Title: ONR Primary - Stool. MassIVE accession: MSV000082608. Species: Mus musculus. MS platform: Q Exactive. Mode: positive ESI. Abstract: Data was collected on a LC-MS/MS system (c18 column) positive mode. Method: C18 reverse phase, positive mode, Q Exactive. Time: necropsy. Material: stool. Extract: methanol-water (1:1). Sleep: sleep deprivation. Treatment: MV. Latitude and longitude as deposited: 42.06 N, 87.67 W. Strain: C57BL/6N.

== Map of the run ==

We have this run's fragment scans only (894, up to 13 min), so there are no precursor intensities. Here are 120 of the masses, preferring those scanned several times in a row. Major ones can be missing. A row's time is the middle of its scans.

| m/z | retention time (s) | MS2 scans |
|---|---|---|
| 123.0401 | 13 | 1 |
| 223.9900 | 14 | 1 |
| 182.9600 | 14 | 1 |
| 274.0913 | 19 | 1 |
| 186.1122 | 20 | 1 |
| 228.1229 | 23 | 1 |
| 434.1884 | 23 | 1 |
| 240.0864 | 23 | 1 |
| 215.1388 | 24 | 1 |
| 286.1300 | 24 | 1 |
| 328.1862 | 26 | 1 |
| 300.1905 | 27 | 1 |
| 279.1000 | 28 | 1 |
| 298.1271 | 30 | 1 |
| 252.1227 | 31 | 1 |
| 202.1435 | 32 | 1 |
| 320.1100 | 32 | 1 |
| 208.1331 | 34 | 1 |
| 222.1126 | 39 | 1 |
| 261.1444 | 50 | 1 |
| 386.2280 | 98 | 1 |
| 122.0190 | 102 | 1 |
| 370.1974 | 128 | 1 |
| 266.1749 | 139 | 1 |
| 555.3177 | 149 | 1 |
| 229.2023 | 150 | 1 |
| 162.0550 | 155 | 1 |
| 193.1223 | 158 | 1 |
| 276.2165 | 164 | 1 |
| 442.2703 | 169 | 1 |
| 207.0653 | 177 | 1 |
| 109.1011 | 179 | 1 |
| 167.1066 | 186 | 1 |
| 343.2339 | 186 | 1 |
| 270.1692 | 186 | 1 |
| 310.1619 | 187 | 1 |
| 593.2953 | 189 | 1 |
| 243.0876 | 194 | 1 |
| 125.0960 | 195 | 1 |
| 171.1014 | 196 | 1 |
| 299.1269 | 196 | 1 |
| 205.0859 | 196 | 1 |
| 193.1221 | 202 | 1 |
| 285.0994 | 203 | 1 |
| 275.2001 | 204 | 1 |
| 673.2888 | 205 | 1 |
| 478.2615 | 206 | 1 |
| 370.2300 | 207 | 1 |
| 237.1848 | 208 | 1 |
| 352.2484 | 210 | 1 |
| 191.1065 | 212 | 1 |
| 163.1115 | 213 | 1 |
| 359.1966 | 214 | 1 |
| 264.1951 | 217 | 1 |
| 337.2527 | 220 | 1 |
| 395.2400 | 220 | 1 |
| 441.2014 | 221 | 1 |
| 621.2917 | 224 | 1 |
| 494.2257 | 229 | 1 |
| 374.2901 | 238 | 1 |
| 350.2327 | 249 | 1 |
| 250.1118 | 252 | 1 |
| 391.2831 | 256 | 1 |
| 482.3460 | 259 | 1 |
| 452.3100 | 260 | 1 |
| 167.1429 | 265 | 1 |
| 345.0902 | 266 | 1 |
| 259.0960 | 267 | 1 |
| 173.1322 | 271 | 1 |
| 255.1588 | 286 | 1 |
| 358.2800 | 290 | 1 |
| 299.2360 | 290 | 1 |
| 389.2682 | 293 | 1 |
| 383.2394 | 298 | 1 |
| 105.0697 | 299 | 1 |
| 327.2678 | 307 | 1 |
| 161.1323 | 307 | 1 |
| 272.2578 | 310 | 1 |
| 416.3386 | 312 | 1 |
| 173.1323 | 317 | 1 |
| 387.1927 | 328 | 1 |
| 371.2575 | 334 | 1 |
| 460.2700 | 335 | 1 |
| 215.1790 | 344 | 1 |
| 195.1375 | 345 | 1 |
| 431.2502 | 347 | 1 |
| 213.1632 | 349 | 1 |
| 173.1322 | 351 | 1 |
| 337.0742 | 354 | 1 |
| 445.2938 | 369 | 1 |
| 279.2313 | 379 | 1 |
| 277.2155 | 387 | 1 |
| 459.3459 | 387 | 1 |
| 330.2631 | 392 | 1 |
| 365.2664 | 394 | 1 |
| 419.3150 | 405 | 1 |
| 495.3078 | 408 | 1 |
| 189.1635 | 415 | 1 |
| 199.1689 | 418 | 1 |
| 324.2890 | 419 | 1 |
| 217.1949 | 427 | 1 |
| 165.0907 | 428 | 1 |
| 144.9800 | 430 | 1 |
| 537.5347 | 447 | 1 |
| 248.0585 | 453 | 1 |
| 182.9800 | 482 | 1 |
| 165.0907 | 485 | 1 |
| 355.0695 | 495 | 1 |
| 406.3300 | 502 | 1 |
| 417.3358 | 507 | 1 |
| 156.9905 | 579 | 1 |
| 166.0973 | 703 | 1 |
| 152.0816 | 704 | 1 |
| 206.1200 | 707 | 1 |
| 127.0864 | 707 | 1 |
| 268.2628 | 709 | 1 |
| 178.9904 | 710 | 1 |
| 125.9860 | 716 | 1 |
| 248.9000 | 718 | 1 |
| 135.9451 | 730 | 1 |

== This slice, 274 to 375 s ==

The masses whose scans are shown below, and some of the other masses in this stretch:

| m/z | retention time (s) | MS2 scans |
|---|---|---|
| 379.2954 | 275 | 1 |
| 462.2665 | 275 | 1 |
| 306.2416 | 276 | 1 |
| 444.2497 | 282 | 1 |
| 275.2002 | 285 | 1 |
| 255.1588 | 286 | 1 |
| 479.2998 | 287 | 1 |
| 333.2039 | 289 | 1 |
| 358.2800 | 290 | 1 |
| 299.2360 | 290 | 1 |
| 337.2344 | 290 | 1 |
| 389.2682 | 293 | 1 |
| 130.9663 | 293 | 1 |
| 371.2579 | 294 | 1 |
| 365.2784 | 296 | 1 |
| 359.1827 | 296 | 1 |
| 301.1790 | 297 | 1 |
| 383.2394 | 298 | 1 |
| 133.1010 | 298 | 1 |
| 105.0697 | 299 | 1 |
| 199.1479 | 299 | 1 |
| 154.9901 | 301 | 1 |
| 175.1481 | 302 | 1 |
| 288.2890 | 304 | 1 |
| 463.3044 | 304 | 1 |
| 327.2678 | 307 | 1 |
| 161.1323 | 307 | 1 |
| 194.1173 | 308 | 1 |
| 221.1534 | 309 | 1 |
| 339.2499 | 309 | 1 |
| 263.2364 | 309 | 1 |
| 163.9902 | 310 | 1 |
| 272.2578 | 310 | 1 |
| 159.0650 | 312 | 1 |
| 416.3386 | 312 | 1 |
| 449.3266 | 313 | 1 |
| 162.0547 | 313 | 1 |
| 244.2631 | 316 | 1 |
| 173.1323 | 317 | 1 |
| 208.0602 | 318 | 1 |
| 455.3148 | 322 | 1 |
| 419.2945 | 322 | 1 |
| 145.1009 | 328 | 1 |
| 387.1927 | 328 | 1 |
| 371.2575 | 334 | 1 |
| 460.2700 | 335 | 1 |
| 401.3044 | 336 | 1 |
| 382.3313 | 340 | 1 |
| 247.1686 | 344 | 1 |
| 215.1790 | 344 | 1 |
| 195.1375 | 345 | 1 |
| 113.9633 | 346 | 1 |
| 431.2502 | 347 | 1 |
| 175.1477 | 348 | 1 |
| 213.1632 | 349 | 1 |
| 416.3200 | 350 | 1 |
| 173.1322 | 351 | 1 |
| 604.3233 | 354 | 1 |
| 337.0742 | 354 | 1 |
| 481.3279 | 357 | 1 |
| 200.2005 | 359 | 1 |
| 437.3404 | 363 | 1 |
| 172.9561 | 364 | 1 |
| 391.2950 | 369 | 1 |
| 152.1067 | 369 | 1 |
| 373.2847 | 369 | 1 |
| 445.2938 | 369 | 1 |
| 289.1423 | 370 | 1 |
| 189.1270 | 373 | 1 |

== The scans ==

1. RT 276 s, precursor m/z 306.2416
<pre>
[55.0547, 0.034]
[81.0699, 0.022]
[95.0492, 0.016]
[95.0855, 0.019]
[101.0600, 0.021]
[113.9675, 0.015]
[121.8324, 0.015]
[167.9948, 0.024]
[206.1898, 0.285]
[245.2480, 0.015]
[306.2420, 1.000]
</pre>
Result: Composition C19H32NO2+; not identified further.
Assigned peaks: 55.0547 = C4H7+; 81.0699 = C6H9+; 95.0492 = C6H7O+; 95.0855 = C7H11+; 101.0600 = C5H9O2+; 206.1898 = C14H24N+ (C5H8O2 lost); 306.2420 = C19H32NO2+ precursor

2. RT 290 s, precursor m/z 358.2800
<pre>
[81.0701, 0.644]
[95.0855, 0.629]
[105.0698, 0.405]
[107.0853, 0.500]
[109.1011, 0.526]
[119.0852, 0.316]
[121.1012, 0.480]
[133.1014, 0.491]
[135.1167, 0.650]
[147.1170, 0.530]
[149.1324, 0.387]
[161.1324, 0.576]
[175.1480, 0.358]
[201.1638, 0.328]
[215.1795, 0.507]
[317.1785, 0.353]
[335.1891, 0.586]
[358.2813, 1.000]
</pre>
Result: Fragments with one fitting formula: 149.1324 C11H17+, 147.1170 C11H15+, 135.1167 C10H15+, 133.1014 C10H13+, 121.1012 C9H13+, 119.0852 C9H11+, 109.1011 C8H13+, 107.0853 C8H11+, 105.0698 C8H9+, 95.0855 C7H11+, 81.0701 C6H9+.

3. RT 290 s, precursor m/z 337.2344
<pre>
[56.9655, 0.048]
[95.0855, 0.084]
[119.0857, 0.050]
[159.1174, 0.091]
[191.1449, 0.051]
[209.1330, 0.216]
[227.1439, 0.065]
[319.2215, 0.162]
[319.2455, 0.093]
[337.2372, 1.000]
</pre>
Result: Fragments with one fitting formula: 119.0857 C9H11+, 95.0855 C7H11+.

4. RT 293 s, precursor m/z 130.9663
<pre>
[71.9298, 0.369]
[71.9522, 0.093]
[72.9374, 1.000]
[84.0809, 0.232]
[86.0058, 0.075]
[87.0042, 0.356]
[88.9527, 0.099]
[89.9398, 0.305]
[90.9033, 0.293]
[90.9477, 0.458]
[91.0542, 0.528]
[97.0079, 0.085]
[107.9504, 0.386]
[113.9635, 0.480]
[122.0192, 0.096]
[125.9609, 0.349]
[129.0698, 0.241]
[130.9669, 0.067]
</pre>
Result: Reads as inorganic or metal-containing ion.

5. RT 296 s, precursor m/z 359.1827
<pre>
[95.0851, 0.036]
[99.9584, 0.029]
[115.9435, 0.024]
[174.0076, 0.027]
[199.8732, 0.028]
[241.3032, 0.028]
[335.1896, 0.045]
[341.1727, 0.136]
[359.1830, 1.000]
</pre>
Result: Tentative composition C19H28NaO5+.
Assigned peaks: 95.0851 = C7H11+; 341.1727 = C19H26NaO4+ (H2O lost); 359.1830 = C19H28NaO5+ precursor

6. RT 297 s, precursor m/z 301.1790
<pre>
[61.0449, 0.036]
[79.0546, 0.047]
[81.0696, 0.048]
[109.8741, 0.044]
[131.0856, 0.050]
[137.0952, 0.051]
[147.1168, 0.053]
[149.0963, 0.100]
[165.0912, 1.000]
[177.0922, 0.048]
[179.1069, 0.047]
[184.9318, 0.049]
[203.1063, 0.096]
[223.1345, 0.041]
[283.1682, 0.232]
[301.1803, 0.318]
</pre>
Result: Composition C19H25O3+; not identified further.
Assigned peaks: 79.0546 = C6H7+; 81.0696 = C6H9+; 131.0856 = C10H11+ (C9H14O3 lost); 137.0952 = C9H13O+ (C10H12O2 lost); 147.1168 = C11H15+ (C8H10O3 lost); 149.0963 = C10H13O+ (C9H12O2 lost); 165.0912 = C10H13O2+ (C9H12O lost); 179.1069 = C11H15O2+ (C8H10O lost); 203.1063 = C13H15O2+ (C6H10O lost); 283.1682 = C19H23O2+ (H2O lost); 301.1803 = C19H25O3+ precursor

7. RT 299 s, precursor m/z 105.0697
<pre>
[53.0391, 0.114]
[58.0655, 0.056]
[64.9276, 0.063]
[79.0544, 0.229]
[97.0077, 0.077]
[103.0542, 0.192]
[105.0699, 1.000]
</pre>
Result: Composition C8H9+; not identified further.

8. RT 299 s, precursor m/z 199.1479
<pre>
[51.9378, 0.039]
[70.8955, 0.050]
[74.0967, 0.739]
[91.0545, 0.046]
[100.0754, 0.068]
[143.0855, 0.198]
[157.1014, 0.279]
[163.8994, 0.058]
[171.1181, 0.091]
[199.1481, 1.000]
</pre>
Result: Tentative composition C15H19+.

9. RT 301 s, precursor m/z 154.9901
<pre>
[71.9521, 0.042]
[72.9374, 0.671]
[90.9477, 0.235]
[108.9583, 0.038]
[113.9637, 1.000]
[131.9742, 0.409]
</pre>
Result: Reads as inorganic or metal-containing ion.

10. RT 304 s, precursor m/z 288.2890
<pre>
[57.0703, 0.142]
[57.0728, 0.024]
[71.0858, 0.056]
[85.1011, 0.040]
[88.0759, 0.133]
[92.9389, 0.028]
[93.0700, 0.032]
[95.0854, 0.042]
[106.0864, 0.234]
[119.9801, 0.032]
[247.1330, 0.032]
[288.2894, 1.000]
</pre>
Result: Composition C17H38NO2+; not identified further.
Assigned peaks: 57.0703 = C4H9+; 71.0858 = C5H11+; 85.1011 = C6H13+; 93.0700 = C7H9+; 95.0854 = C7H11+; 288.2894 = C17H38NO2+ precursor

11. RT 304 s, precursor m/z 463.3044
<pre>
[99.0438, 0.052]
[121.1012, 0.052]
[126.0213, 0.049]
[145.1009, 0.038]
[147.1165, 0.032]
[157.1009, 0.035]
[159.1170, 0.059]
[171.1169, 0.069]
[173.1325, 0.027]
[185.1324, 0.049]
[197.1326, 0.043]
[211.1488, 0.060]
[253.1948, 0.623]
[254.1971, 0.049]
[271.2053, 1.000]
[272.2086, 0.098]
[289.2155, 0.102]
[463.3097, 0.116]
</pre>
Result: C27H43O6+; most likely C27H42O6 as [M+H]+. No structure assigned.
Assigned peaks: 99.0438 = C5H7O2+; 121.1012 = C9H13+; 159.1170 = C12H15+; 171.1169 = C13H15+; 185.1324 = C14H17+; 197.1326 = C15H17+; 211.1488 = C16H19+; 253.1948 = C19H25+; 271.2053 = C19H27O+ (C8H16O5 lost); 289.2155 = C19H29O2+ (C8H14O4 lost); 463.3097 = C27H43O6+ precursor

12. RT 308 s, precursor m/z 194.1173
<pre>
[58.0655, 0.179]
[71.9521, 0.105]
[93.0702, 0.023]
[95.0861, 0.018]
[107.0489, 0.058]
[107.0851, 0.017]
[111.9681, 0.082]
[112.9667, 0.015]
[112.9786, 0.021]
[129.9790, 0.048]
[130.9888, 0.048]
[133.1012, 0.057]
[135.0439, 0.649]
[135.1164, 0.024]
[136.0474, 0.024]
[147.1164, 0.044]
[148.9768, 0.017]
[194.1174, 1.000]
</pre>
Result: C11H16NO2+; most likely C11H16NO2 as [M]+. No structure assigned.
Assigned peaks: 58.0655 = C3H8N+ (C8H8O2 lost); 107.0489 = C7H7O+ (C4H9NO lost); 133.1012 = C10H13+ (CH3NO2 lost); 135.0439 = C8H7O2+ (C3H9N lost); 194.1174 = C11H16NO2+ precursor
Structure candidates for C11H16NO2 [M]+, most likely first: (4-carboxyphenyl)methyl-trimethylazanium, C[N+](C)(C)Cc1ccc(C(=O)O)cc1 (48%); (3-carboxyphenyl)methyl-trimethylazanium, C[N+](C)(C)Cc1cccc(C(=O)O)c1 (3%); none of these (49%)

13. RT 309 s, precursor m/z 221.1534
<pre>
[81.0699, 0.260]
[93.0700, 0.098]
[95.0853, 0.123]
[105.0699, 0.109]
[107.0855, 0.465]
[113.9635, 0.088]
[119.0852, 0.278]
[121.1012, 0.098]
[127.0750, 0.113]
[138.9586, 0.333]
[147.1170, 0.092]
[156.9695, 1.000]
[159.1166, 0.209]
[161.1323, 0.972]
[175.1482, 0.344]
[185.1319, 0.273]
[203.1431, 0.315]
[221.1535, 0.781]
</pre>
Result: C14H21O2+; most likely C14H20O2 as [M+H]+. No structure assigned.
Assigned peaks: 81.0699 = C6H9+ (C8H12O2 lost); 93.0700 = C7H9+ (C7H12O2 lost); 95.0853 = C7H11+ (C7H10O2 lost); 105.0699 = C8H9+ (C6H12O2 lost); 107.0855 = C8H11+ (C6H10O2 lost); 119.0852 = C9H11+ (C5H10O2 lost); 121.1012 = C9H13+ (C5H8O2 lost); 127.0750 = C7H11O2+ (C7H10 lost); 147.1170 = C11H15+ (C3H6O2 lost); 159.1166 = C12H15+ (C2H6O2 lost); 161.1323 = C12H17+ (C2H4O2 lost); 175.1482 = C13H19+ (CH2O2 lost); 185.1319 = C14H17+ (2 H2O lost); 203.1431 = C14H19O+ (H2O lost); 221.1535 = C14H21O2+ precursor

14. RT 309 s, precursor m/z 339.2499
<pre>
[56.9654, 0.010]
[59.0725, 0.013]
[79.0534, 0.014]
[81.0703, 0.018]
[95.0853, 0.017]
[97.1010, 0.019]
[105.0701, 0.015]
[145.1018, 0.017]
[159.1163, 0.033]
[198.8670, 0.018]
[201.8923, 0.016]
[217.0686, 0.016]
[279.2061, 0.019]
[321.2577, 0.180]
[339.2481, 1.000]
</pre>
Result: Fragments with one fitting formula: 105.0701 C8H9+, 97.1010 C7H13+, 95.0853 C7H11+, 81.0703 C6H9+.

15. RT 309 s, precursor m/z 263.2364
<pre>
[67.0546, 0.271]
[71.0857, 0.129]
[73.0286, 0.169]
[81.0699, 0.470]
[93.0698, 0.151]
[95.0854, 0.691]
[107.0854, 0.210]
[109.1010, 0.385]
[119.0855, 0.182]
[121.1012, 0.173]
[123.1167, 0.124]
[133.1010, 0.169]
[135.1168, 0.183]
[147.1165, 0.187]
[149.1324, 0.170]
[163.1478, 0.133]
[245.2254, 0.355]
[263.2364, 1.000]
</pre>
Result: Composition C18H31O+; not identified further.
Assigned peaks: 67.0546 = C5H7+ (C13H24O lost); 71.0857 = C5H11+ (C13H20O lost); 81.0699 = C6H9+ (C12H22O lost); 93.0698 = C7H9+ (C11H22O lost); 95.0854 = C7H11+ (C11H20O lost); 107.0854 = C8H11+ (C10H20O lost); 109.1010 = C8H13+ (C10H18O lost); 119.0855 = C9H11+ (C9H20O lost); 121.1012 = C9H13+ (C9H18O lost); 123.1167 = C9H15+ (C9H16O lost); 133.1010 = C10H13+ (C8H18O lost); 135.1168 = C10H15+ (C8H16O lost); 147.1165 = C11H15+ (C7H16O lost); 149.1324 = C11H17+ (C7H14O lost); 163.1478 = C12H19+ (C6H12O lost); 245.2254 = C18H29+ (H2O lost); 263.2364 = C18H31O+ precursor

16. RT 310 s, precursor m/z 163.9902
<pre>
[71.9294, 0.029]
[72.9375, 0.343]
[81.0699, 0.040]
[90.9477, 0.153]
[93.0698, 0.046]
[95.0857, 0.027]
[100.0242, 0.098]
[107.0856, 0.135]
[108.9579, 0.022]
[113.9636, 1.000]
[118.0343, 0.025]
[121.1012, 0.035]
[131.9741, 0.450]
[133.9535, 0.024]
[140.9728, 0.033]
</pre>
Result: Reads as inorganic or metal-containing ion.

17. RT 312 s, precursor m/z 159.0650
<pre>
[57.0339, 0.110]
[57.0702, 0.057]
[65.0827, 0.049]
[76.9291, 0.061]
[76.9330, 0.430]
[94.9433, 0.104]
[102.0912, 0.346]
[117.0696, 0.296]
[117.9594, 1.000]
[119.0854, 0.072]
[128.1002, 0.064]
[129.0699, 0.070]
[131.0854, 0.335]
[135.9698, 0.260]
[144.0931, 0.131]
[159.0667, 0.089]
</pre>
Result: Reads as inorganic or metal-containing ion. A better scan would help confirm this.

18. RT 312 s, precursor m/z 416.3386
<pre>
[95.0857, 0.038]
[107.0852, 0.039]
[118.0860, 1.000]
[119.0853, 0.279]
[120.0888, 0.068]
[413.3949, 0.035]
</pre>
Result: Tentative composition C23H46NO5+. A better scan would help confirm this.
Assigned peaks: 118.0860 = C5H12NO2+; 119.0853 = C9H11+

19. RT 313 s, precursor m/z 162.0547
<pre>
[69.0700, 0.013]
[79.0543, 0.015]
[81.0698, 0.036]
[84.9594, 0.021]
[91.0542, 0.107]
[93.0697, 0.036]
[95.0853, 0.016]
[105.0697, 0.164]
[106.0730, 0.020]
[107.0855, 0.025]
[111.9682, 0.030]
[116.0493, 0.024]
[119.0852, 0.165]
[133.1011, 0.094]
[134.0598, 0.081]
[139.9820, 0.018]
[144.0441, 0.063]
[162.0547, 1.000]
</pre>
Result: C9H8NO2+; most likely C9H7NO2 as [M+H]+. No structure assigned.

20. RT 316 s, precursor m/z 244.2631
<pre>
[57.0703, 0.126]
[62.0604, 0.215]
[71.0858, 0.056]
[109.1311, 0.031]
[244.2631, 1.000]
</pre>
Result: C15H34NO+; most likely C15H33NO as [M+H]+. No structure assigned.
Assigned peaks: 57.0703 = C4H9+ (C11H25NO lost); 62.0604 = C2H8NO+ (C13H26 lost); 71.0858 = C5H11+ (C10H23NO lost); 244.2631 = C15H34NO+ precursor
Structure candidates for C15H33NO [M+H]+, most likely first: 2-(tridecan-2-ylamino)ethanol, CCCCCCCCCCCC(C)NCCO (15%); none of these (85%)

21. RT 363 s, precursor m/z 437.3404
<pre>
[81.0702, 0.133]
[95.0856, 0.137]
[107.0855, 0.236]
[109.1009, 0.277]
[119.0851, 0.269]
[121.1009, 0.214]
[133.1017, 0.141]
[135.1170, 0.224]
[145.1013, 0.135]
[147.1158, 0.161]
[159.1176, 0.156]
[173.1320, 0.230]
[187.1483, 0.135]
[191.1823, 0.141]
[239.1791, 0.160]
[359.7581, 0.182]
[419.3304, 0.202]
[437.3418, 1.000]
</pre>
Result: Composition C30H45O2+; not identified further.
Assigned peaks: 81.0702 = C6H9+; 95.0856 = C7H11+; 107.0855 = C8H11+; 109.1009 = C8H13+; 119.0851 = C9H11+; 121.1009 = C9H13+; 133.1017 = C10H13+; 135.1170 = C10H15+; 145.1013 = C11H13+; 147.1158 = C11H15+; 159.1176 = C12H15+; 173.1320 = C13H17+; 187.1483 = C14H19+; 239.1791 = C18H23+ (C12H22O2 lost); 419.3304 = C30H43O+ (H2O lost); 437.3418 = C30H45O2+ precursor

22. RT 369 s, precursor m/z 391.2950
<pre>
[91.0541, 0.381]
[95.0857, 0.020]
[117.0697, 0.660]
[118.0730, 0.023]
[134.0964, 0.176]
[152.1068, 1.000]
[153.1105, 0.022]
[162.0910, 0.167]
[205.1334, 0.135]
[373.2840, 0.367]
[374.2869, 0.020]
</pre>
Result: C23H39N2O3+; most likely C23H38N2O3 as [M+H]+. No structure assigned.
Assigned peaks: 91.0541 = C7H7+; 117.0697 = C9H9+; 134.0964 = C9H12N+; 152.1068 = C9H14NO+; 162.0910 = C10H12NO+; 205.1334 = C12H17N2O+ (C11H22O2 lost); 373.2840 = C23H37N2O2+ (H2O lost)
Structure candidates for C23H38N2O3 [M+H]+, most likely first: CCCCCCCCCCC(=O)NC(C)C(=O)NC(CO)Cc1ccccc1 (in silico) (16%); none of these (84%)

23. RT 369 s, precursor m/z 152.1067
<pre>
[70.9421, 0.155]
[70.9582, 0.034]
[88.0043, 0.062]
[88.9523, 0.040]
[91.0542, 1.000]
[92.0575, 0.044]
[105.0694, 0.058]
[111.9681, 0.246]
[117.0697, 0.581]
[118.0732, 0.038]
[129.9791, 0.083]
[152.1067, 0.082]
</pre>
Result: Composition C9H14NO+; not identified further.
Assigned peaks: 91.0542 = C7H7+ (C2H7NO lost); 105.0694 = C8H9+ (CH5NO lost); 117.0697 = C9H9+ (H2O + NH3 lost); 152.1067 = C9H14NO+ precursor

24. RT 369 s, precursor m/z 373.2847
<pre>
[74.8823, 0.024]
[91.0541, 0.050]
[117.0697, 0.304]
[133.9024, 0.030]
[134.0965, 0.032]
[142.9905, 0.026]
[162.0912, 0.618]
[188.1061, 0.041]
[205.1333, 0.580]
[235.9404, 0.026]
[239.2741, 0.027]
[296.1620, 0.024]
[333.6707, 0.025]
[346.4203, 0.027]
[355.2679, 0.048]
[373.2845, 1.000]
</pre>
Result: Comes out with scan 22, and the two masses fit one molecule, C23H38N2O3, as [M+H]+ there and [M+H-H2O]+ here. The ion is then C23H37N2O2+.
Assigned peaks: 91.0541 = C7H7+; 117.0697 = C9H9+; 134.0965 = C9H12N+; 162.0912 = C10H12NO+; 188.1061 = C12H14NO+ (C11H23NO lost); 205.1333 = C12H17N2O+ (C11H20O lost); 373.2845 = C23H37N2O2+ precursor

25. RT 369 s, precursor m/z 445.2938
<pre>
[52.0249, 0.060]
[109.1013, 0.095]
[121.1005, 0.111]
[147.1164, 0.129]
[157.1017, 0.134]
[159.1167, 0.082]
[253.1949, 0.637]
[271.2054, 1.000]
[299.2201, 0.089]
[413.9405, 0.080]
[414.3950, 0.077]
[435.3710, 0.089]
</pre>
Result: C27H41O5+; most likely C27H40O5 as [M+H]+. No structure assigned.
Assigned peaks: 109.1013 = C8H13+; 121.1005 = C9H13+; 147.1164 = C11H15+; 157.1017 = C12H13+; 159.1167 = C12H15+; 253.1949 = C19H25+ (C8H16O5 lost); 271.2054 = C19H27O+ (C8H14O4 lost); 299.2201 = C17H31O4+ (C10H10O lost)

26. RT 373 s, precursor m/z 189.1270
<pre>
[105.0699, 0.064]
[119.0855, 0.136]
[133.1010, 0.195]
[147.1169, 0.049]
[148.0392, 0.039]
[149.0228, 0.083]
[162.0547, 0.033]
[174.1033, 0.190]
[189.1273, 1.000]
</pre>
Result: Tentative composition C13H17O+.
Assigned peaks: 105.0699 = C8H9+ (C5H8O lost); 119.0855 = C9H11+ (C4H6O lost); 133.1010 = C10H13+ (C3H4O lost); 147.1169 = C11H15+ (C2H2O lost); 174.1033 = C12H14O+•; 189.1273 = C13H17O+ precursor

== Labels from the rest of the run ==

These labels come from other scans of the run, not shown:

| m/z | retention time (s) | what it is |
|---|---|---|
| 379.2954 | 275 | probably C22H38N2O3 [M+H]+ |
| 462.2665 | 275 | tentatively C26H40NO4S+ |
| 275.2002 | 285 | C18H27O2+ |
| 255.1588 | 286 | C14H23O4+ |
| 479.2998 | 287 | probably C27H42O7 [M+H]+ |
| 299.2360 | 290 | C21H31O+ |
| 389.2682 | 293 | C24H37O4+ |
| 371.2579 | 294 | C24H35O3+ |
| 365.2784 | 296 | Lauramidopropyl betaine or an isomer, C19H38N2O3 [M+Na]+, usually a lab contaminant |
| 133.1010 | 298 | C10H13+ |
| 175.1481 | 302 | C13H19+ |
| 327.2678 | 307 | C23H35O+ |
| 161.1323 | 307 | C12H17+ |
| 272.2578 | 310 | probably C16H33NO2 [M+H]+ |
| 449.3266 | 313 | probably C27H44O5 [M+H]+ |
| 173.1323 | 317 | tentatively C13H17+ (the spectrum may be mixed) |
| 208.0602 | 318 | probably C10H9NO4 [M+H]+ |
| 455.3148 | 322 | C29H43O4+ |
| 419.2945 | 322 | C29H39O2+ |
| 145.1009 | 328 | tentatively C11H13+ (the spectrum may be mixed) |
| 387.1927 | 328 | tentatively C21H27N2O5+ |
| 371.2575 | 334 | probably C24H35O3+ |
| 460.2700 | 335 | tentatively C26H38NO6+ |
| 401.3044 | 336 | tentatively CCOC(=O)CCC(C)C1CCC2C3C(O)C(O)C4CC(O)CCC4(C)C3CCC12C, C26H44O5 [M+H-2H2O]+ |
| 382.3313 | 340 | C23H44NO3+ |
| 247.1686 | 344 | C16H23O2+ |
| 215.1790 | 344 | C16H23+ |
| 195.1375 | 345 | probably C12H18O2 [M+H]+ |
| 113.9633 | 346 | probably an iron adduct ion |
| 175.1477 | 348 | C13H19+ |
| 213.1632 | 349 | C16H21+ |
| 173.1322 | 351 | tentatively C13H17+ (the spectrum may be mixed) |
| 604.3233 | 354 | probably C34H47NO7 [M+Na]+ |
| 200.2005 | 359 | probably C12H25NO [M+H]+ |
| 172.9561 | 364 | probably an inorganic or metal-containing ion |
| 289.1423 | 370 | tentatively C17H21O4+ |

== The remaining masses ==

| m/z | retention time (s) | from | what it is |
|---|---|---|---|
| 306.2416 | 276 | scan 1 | C19H32NO2+ |
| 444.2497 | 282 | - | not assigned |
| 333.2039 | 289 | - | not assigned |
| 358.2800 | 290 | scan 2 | not assigned |
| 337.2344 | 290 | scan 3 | not assigned |
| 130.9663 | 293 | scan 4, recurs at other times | probably an inorganic or metal-containing ion (perhaps background, or a peak's tail) |
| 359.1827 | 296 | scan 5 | tentatively C19H28NaO5+ |
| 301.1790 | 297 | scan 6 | C19H25O3+ |
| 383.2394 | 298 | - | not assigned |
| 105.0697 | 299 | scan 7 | probably C8H9+ |
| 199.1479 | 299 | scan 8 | tentatively C15H19+ |
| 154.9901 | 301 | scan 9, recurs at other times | probably an inorganic or metal-containing ion (perhaps background, or a peak's tail) |
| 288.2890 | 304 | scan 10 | C17H38NO2+ |
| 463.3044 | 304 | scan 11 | probably C27H42O6 [M+H]+ |
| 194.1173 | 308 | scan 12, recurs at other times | probably C11H16NO2 [M]+ (perhaps background, or a peak's tail) |
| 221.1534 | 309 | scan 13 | probably C14H20O2 [M+H]+ |
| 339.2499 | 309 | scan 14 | not assigned |
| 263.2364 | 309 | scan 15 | C18H31O+ |
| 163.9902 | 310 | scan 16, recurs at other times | probably an inorganic or metal-containing ion (perhaps background, or a peak's tail) |
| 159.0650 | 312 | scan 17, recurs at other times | probably an inorganic or metal-containing ion (perhaps background, or a peak's tail) |
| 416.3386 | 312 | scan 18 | tentatively C23H46NO5+ |
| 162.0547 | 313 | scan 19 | probably C9H7NO2 [M+H]+ |
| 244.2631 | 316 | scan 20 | probably C15H33NO [M+H]+ |
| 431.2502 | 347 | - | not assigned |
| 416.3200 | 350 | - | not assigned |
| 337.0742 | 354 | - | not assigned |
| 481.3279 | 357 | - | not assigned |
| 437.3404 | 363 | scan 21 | C30H45O2+ |
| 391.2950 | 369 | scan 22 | probably C23H38N2O3 [M+H]+ |
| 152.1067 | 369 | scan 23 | C9H14NO+ |
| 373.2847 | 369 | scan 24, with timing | probably [M+H-H2O]+ of the molecule that gives 391.2950 (C23H38N2O3) |
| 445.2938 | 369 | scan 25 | probably C27H40O5 [M+H]+ |
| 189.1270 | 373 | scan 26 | tentatively C13H17O+ |

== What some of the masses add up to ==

- At 369 s, 2 masses probably come from one molecule, C23H38N2O3: 391.2950 [M+H]+ and 373.2847 [M+H-H2O]+.